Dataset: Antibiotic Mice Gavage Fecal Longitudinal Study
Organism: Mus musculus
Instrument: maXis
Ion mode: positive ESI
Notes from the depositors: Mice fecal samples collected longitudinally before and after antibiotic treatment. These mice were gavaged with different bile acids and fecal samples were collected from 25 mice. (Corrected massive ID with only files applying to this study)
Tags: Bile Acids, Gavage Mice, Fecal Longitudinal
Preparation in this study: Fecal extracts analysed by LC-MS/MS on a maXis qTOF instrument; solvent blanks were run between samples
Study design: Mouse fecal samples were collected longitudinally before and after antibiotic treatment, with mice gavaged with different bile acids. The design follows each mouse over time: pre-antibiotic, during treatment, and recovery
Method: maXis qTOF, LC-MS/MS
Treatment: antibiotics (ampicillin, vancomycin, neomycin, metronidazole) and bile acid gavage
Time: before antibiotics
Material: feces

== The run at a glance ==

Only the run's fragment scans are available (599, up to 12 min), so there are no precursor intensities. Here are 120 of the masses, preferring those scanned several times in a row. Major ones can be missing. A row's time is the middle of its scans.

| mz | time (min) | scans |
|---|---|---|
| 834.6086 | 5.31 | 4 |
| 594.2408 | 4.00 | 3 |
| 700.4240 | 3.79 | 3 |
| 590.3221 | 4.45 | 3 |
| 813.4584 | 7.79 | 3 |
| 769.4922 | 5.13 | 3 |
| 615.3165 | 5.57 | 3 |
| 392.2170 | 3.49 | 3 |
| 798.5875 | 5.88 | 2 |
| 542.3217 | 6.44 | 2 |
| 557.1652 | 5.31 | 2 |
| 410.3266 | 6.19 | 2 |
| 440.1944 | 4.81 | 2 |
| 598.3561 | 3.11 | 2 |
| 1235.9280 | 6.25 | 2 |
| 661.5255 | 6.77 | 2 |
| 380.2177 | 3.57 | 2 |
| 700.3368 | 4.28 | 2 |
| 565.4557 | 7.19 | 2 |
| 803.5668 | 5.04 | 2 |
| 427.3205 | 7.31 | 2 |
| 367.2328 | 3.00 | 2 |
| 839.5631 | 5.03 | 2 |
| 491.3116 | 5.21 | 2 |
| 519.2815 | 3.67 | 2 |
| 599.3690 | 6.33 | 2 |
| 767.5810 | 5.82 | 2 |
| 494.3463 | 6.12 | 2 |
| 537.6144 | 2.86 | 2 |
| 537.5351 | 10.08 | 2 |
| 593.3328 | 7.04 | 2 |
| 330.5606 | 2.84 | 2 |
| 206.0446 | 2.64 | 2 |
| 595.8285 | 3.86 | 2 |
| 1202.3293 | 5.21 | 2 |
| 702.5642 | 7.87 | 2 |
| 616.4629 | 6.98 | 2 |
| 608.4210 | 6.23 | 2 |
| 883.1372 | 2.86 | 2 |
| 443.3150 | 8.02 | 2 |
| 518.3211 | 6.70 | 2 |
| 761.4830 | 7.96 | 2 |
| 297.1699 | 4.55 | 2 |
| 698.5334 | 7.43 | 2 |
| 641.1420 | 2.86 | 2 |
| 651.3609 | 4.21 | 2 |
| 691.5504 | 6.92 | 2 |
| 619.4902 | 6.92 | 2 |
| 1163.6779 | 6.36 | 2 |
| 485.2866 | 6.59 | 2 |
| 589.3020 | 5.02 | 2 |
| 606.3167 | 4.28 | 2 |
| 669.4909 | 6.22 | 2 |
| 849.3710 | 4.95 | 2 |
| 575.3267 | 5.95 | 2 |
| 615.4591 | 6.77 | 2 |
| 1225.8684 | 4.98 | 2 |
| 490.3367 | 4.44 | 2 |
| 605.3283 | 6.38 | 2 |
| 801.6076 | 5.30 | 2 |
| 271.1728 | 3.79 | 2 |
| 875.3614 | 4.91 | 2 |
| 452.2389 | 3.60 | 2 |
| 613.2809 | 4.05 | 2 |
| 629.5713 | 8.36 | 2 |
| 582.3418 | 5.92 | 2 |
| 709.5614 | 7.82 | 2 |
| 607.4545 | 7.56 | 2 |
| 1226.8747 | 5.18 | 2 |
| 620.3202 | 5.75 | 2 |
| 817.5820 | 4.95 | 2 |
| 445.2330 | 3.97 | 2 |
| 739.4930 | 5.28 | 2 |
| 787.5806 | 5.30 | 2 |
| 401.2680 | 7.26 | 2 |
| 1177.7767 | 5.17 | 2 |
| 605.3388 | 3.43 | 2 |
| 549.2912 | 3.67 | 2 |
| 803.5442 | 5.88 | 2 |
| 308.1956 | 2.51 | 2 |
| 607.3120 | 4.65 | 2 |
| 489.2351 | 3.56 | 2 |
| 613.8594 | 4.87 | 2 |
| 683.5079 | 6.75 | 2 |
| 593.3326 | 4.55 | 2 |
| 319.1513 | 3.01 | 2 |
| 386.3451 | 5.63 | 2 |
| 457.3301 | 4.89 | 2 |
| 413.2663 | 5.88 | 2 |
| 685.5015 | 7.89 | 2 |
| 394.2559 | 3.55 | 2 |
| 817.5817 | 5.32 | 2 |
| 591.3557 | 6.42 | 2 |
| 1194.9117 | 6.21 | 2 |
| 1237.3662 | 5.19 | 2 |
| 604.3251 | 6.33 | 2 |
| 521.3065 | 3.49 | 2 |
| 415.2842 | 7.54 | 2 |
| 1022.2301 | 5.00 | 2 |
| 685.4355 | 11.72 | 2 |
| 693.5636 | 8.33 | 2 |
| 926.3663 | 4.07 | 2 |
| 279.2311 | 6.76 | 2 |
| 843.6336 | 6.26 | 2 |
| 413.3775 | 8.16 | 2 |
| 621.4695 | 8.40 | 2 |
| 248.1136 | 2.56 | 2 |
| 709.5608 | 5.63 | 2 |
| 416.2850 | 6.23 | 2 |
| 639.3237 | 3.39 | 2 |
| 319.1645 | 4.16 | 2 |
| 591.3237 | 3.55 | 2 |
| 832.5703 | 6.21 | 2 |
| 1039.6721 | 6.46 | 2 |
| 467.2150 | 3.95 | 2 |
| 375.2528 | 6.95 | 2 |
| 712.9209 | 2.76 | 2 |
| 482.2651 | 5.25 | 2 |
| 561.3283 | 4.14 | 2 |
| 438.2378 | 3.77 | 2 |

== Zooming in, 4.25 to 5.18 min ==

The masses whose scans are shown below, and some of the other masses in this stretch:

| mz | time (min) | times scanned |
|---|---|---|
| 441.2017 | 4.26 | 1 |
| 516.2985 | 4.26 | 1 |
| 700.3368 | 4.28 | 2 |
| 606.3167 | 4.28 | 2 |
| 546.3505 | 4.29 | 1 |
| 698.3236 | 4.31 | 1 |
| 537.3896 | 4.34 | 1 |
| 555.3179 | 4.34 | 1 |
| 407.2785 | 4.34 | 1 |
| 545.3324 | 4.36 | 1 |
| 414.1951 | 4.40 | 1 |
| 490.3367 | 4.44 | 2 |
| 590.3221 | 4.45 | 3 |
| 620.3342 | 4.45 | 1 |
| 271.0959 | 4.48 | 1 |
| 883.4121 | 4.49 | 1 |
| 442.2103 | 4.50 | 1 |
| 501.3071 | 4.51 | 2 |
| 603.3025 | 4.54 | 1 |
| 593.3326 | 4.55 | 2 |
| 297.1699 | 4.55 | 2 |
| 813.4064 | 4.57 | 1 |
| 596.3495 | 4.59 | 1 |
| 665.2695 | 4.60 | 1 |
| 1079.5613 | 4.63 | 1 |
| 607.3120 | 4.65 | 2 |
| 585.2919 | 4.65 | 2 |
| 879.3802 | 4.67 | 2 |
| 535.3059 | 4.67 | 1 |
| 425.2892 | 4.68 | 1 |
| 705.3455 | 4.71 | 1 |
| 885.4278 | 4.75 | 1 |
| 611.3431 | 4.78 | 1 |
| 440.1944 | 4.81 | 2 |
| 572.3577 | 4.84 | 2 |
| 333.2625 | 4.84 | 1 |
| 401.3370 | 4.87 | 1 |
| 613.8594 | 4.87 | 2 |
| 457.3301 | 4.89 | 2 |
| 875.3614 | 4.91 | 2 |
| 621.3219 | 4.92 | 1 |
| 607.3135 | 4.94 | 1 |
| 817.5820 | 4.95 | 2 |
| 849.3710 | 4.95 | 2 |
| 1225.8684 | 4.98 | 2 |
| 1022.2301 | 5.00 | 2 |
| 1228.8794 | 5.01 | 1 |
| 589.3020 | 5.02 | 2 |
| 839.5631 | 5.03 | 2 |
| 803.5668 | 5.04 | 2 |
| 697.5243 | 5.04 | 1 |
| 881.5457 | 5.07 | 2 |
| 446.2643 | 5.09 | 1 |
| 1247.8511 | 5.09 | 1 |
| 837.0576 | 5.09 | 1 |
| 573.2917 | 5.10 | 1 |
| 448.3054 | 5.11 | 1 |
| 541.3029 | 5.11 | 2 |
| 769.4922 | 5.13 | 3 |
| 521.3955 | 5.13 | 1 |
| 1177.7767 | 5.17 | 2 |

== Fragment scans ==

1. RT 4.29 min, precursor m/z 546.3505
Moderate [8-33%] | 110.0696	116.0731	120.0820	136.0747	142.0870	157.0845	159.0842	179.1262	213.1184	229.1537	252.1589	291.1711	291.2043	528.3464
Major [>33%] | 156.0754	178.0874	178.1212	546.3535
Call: Best ion formula, uncertain: C28H49N3NaO6+. (p = 0.59).
Peak assignments:
  110.0696: C3H9N3Na+
  136.0747: C8H10NO+
  142.0870: C7H12NO2+
  229.1537: C11H21N2O3+
  252.1589: C14H22NO3+
  291.2043: C15H28N2NaO2+
  546.3535: C28H49N3NaO6+ precursor

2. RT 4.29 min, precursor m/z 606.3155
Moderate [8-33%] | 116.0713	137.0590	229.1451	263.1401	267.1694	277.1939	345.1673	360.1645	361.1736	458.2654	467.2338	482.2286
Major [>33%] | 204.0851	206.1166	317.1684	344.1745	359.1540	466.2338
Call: By mass alone: 116.0713 C5H10NO2+.

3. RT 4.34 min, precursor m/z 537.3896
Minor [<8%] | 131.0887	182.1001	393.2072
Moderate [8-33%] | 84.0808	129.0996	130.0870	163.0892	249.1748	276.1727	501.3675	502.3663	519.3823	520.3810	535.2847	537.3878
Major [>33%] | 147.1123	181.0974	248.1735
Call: Likely formula C30H52N2O6 ([M+H]+, ion C30H53N2O6+). (p = 0.75). Likely class: Steroids and steroid derivatives.
Structure candidates for C30H52N2O6 [M+H]+, most likely first:
  CC(CCC(=O)NCCCCC(N)C(=O)O)C1CCC2C3C(O)C(O)C4CC(O)CCC4(C)C3CCC12C (in silico) 8%
  Lys-bMCA, CC(CCC(=O)NC(CCCCN)C(=O)O)C1CCC2C3C(O)C(O)C4CC(O)CCC4(C)C3CCC12C (in silico) 6%
  not listed 86%
Peak assignments:
  84.0808: C5H10N+
  130.0870: C6H12NO2+
  147.1123: C6H15N2O2+
  181.0974: C9H13N2O2+
  276.1727: C20H22N+
  501.3675: C30H49N2O4+ (2 H2O lost)
  537.3878: C30H53N2O6+ precursor

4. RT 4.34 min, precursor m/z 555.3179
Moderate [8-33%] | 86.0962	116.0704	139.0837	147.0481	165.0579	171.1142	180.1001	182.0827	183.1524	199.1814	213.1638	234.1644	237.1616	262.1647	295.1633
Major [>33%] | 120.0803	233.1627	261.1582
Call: Likely formula C30H42N4O6 ([M+H]+, ion C30H43N4O6+). (p = 0.92).
Structure candidates for C30H42N4O6 [M+H]+, most likely first:
  CC(C)CC(NC(=O)C(N)Cc1ccccc1)C(=O)NC(CC(C)C)C(=O)NC(Cc1ccc(O)cc1)C(=O)O (in silico) 7%
  CCC(C)C(NC(=O)C(N)Cc1ccccc1)C(=O)NC(CC(C)C)C(=O)NC(Cc1ccc(O)cc1)C(=O)O (in silico) 4%
  not listed 89%
Peak assignments:
  86.0962: C5H12N+
  116.0704: C5H10NO2+
  120.0803: C8H10N+
  165.0579: C12H7N+•
  182.0827: C12H10N2+•
  199.1814: C11H23N2O+
  213.1638: C16H21+
  261.1582: C15H21N2O2+
  262.1647: C12H24NO5+
  295.1633: C15H23N2O4+

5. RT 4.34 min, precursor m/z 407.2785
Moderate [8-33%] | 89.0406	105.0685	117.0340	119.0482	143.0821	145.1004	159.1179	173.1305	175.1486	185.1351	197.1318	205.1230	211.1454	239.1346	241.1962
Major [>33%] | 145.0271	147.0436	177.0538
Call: The ion is C24H39O5+. (p = 0.97).
Peak assignments:
  117.0340: C8H5O+
  119.0482: C8H7O+
  145.1004: C11H13+
  147.0436: C9H7O2+
  175.1486: C13H19+
  177.0538: C10H9O3+
  197.1318: C15H17+
  205.1230: C13H17O2+
  241.1962: C18H25+

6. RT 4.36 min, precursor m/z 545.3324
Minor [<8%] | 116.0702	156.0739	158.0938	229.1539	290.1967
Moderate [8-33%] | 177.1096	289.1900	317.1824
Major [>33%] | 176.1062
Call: Likely formula C29H44N4O6 ([M+H]+, ion C29H45N4O6+). (p = 0.76).
Peak assignments:
  116.0702: C5H10NO2+
  176.1062: C11H14NO+
  229.1539: C11H21N2O3+
  289.1900: C17H25N2O2+
  290.1967: C14H28NO5+
  317.1824: C13H25N4O5+

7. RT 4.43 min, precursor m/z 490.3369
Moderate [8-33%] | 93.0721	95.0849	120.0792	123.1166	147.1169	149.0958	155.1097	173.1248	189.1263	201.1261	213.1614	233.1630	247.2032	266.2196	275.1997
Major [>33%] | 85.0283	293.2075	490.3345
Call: By mass alone: 147.1169 C11H15+, 123.1166 C9H15+, 95.0849 C7H11+, 85.0283 C4H5O2+.

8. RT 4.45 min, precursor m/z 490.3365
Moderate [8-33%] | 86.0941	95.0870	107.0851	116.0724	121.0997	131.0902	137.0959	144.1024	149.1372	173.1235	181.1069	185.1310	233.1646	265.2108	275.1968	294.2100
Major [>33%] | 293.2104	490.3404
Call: By mass alone: 144.1024 C7H14NO2+, 107.0851 C8H11+.

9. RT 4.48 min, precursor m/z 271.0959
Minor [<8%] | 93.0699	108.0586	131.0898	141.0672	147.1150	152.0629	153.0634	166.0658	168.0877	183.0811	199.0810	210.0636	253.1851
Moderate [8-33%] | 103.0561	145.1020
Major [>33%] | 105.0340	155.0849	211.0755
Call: The ion is C16H15O4+. (p = 0.99).
Peak assignments:
  93.0699: C7H9+
  105.0340: C7H5O+
  155.0849: C12H11+
  183.0811: C13H11O+ (C3H4O3 lost)
  211.0755: C14H11O2+ (C2H4O2 lost)

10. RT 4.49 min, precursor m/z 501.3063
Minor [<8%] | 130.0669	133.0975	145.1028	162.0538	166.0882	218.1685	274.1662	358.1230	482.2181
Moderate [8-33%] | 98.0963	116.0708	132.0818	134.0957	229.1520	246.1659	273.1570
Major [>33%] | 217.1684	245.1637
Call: By mass alone: 134.0957 C9H12N+, 116.0708 C5H10NO2+, 98.0963 C6H12N+.

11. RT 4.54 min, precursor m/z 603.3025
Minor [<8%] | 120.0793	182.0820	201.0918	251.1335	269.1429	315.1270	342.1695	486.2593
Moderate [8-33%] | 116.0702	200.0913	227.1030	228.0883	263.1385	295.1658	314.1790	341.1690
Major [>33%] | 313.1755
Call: Likely formula C30H42N4O9 ([M+H]+, ion C30H43N4O9+). (p = 0.90).
Peak assignments:
  116.0702: C5H10NO2+
  182.0820: C9H12NO3+
  200.0913: C9H14NO4+
  227.1030: C10H15N2O4+
  228.0883: C13H12N2O2+•
  251.1335: C8H19N4O5+
  263.1385: C14H19N2O3+
  295.1658: C15H23N2O4+
  313.1755: C15H25N2O5+
  341.1690: C16H25N2O6+
  486.2593: C26H36N3O6+

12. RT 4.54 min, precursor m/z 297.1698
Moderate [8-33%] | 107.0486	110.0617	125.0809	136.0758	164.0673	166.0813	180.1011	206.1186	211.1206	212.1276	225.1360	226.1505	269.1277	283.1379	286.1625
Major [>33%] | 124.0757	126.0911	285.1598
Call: By mass alone: 136.0758 C8H10NO+, 124.0757 C7H10NO+.

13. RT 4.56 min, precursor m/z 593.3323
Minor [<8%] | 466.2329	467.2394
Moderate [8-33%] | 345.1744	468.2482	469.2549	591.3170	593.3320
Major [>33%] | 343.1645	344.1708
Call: Likely formula C33H44N4O6 ([M+H]+, ion C33H45N4O6+). (p = 0.88). Likely class: Tetrapyrroles and derivatives.
Structure candidates for C33H44N4O6 [M+H]+, most likely first:
  CCC1=C(C)C(=O)NC1CC1=NC(=Cc2[nH]c(CC3NC(=O)C(CC)C3C)c(C)c2CCC(=O)O)C(CCC(=O)O)=C1C (in silico) 12%
  CCC=C(C)C(Cc1[nH]c(C=C2N=C(CC3NC(=O)C(C)=C3CC)C(C)=C2CCC(=O)O)c(CCC(=O)O)c1C)NC=O 4%
  not listed 84%
Peak assignments:
  343.1645: C19H23N2O4+
  344.1708: C19H24N2O4+•
  466.2329: C26H32N3O5+
  467.2394: C28H35O6+
  468.2482: C26H34N3O5+
  469.2549: C28H37O6+
  593.3320: C33H45N4O6+ precursor

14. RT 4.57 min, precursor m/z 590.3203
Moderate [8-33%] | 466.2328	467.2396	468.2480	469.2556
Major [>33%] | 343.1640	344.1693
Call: Tentatively the lipid LPC 22:6 (C30H50NO7P, [M+Na]+). This spectrum alone may not be enough to confirm it. (p = 0.50).
Peak assignments:
  343.1640: C15H29NaO5P+

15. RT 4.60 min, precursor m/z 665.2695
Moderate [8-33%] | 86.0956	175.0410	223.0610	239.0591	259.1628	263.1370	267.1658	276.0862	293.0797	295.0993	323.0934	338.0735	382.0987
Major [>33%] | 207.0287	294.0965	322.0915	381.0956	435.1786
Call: By mass alone: 86.0956 C5H12N+.

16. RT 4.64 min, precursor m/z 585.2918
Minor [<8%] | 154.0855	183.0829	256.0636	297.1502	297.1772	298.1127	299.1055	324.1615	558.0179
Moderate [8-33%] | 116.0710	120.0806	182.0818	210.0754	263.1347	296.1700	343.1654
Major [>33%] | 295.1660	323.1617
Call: By mass alone: 120.0806 C8H10N+, 116.0710 C5H10NO2+.

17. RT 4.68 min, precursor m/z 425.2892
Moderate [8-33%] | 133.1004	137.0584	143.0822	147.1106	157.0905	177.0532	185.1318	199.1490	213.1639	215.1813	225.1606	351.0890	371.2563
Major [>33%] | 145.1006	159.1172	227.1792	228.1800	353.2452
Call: Best ion formula, uncertain: C24H41O6+. (p = 0.80). Likely class: Steroids and steroid derivatives.
Peak assignments:
  133.1004: C10H13+
  145.1006: C11H13+
  159.1172: C12H15+
  185.1318: C14H17+
  199.1490: C15H19+
  213.1639: C16H21+
  227.1792: C17H23+
  353.2452: C24H33O2+
  371.2563: C24H35O3+ (3 H2O lost)

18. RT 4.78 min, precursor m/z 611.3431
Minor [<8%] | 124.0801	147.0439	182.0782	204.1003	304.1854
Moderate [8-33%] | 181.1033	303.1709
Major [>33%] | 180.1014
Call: Likely formula C33H46N4O7 ([M+H]+, ion C33H47N4O7+). (p = 0.81).
Peak assignments:
  147.0439: C9H7O2+
  180.1014: C10H14NO2+
  303.1709: C17H23N2O3+
  304.1854: C13H26N3O5+

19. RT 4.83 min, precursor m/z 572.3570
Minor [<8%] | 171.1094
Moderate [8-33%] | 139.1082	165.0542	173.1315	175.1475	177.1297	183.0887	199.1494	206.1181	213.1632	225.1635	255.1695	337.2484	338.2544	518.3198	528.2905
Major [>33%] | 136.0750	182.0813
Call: Likely formula C33H49NO7 ([M+H]+, ion C33H50NO7+). (p = 0.78).
Structure candidates for C33H49NO7 [M+H]+, most likely first:
  Tyr-CA, CC(CCC(=O)NC(Cc1ccc(O)cc1)C(=O)O)C1CCC2C3C(O)CC4CC(O)CCC4(C)C3CC(O)C12C 17%
  Tyr-aMCA, CC(CCC(=O)NC(Cc1ccc(O)cc1)C(=O)O)C1CCC2C3C(O)C(O)C4CC(O)CCC4(C)C3CCC12C (in silico) 5%
  not listed 78%
Peak assignments:
  136.0750: C8H10NO+
  165.0542: C9H9O3+
  173.1315: C13H17+
  175.1475: C13H19+
  182.0813: C9H12NO3+
  183.0887: C9H13NO3+•
  206.1181: C12H16NO2+
  213.1632: C16H21+
  225.1635: C17H21+
  338.2544: C16H36NO6+
  518.3198: C30H46O7+•

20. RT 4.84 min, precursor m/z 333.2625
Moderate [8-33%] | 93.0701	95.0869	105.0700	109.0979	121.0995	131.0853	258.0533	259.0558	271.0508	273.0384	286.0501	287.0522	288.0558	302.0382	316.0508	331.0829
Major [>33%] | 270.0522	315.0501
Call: By mass alone: 131.0853 C10H11+, 105.0700 C8H9+, 93.0701 C7H9+.

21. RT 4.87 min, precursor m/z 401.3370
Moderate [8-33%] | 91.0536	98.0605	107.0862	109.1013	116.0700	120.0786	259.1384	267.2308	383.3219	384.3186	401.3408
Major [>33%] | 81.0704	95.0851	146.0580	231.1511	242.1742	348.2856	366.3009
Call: Mass differences fit H2O + NH3 to 366.3009. By mass alone: 116.0700 C5H10NO2+, 109.1013 C8H13+, 107.0862 C8H11+, 98.0605 C5H8NO+, 95.0851 C7H11+, 91.0536 C7H7+, 81.0704 C6H9+.

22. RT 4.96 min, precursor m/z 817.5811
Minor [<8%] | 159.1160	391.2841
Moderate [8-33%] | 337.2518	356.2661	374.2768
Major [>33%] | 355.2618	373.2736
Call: The ion is C48H81O10+. (p = 1.00).
Peak assignments:
  159.1160: C12H15+
  337.2518: C24H33O+
  355.2618: C24H35O2+
  373.2736: C24H37O3+
  391.2841: C24H39O4+

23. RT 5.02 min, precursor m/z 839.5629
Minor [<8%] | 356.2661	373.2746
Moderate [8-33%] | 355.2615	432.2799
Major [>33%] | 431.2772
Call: The ion is C48H80NaO10+. (p = 1.00).
Peak assignments:
  373.2746: C24H37O3+

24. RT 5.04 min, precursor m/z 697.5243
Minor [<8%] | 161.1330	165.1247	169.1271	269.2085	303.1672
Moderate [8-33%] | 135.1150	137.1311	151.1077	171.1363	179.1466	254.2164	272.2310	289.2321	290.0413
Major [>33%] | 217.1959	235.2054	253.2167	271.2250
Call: By mass alone: 161.1330 C12H17+.

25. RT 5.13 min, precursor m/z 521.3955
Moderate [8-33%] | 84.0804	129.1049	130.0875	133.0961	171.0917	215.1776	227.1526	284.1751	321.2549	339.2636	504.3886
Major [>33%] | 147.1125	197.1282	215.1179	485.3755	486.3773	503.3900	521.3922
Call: [M+H]+ of C30H52N2O5; a weak lead is Lys-CDCA, CC(CCC(=O)NC(CCCCN)C(=O)O)C1CCC2C3C(O)CC4CC(O)CCC4(C)C3CCC12C or something close to it. (p = 0.58). Likely class: Steroids and steroid derivatives.
Structure candidates for C30H52N2O5 [M+H]+, most likely first:
  Lys-CDCA, CC(CCC(=O)NC(CCCCN)C(=O)O)C1CCC2C3C(O)CC4CC(O)CCC4(C)C3CCC12C 13%
  CC(CCC(=O)NCCCCC(N)C(=O)O)C1CCC2C3C(O)CC4CC(O)CCC4(C)C3CCC12C (in silico) 6%
  CC(CCC(=O)NCCCCC(N)C(=O)O)C1CCC2C3CCC4CC(O)CCC4(C)C3CC(O)C12C 4%
  CC(CCC(=O)NCCCCC(N)C(=O)O)C1CCC2C3CC(O)C4CC(O)CCC4(C)C3CCC12C (in silico) 4%
  not listed 73%
Peak assignments:
  84.0804: C5H10N+
  133.0961: C5H13N2O2+
  147.1125: C6H15N2O2+
  171.0917: C11H11N2+
  197.1282: C10H17N2O2+
  215.1179: C13H15N2O+
  227.1526: C15H19N2+
  284.1751: C19H24O2+•
  321.2549: C19H33N2O2+
  339.2636: C19H35N2O3+
  485.3755: C30H49N2O3+ (2 H2O lost)
  504.3886: C30H52N2O4+•
  521.3922: C30H53N2O5+ precursor

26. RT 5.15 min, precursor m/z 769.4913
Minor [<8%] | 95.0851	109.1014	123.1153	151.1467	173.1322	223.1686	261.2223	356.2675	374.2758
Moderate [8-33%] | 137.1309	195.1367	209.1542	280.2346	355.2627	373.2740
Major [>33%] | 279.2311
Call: By mass alone: 173.1322 C13H17+, 109.1014 C8H13+, 95.0851 C7H11+.

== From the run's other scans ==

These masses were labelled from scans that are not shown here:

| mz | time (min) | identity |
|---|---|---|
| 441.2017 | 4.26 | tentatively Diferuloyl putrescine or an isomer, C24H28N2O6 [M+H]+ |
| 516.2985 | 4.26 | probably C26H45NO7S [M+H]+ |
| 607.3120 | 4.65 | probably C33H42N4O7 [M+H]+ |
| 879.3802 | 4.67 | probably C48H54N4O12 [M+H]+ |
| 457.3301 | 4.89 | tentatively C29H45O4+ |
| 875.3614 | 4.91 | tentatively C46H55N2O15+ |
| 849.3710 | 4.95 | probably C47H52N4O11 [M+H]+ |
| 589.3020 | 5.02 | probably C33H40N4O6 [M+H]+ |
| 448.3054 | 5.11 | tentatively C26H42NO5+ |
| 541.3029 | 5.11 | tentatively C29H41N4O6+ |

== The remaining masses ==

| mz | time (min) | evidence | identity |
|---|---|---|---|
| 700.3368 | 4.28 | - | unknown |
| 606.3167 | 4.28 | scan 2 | unknown |
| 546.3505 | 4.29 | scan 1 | tentatively C28H49N3NaO6+ |
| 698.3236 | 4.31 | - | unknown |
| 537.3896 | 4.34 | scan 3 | probably C30H52N2O6 [M+H]+ |
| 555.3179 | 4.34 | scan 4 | probably C30H42N4O6 [M+H]+ |
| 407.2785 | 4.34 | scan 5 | C24H39O5+ |
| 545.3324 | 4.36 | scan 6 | probably C29H44N4O6 [M+H]+ |
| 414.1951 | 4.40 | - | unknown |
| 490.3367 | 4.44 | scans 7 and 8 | unknown |
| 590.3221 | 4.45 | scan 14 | tentatively LPC 22:6, C30H50NO7P [M+Na]+ |
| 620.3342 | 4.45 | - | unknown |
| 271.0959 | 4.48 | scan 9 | C16H15O4+ |
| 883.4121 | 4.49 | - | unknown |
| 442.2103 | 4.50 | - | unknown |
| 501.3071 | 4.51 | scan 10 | unknown |
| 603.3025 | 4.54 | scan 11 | probably C30H42N4O9 [M+H]+ |
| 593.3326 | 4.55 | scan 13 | probably C33H44N4O6 [M+H]+ |
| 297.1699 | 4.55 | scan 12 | unknown |
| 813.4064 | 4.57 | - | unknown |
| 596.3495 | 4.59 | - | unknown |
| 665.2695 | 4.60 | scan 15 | unknown |
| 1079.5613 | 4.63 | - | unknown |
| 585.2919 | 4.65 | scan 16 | unknown |
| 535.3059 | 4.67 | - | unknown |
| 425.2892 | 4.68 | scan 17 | tentatively C24H41O6+ |
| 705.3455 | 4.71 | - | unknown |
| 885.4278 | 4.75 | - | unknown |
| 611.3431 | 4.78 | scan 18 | probably C33H46N4O7 [M+H]+ |
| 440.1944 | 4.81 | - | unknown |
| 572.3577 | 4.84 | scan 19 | probably C33H49NO7 [M+H]+ |
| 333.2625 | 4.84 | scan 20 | unknown |
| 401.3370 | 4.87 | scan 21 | unknown |
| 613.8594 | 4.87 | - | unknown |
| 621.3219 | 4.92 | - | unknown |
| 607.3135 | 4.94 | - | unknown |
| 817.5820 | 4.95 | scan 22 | C48H81O10+ |
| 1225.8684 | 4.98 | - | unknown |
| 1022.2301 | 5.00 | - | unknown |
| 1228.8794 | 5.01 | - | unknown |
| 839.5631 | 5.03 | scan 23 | C48H80NaO10+ |
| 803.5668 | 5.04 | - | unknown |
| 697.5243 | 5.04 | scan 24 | unknown |
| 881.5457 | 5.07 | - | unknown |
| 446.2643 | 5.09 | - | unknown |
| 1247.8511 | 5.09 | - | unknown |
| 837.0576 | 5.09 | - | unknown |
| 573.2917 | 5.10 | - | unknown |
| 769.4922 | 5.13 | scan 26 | unknown |
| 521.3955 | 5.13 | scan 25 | tentatively Lys-CDCA or an isomer, C30H52N2O5 [M+H]+ |
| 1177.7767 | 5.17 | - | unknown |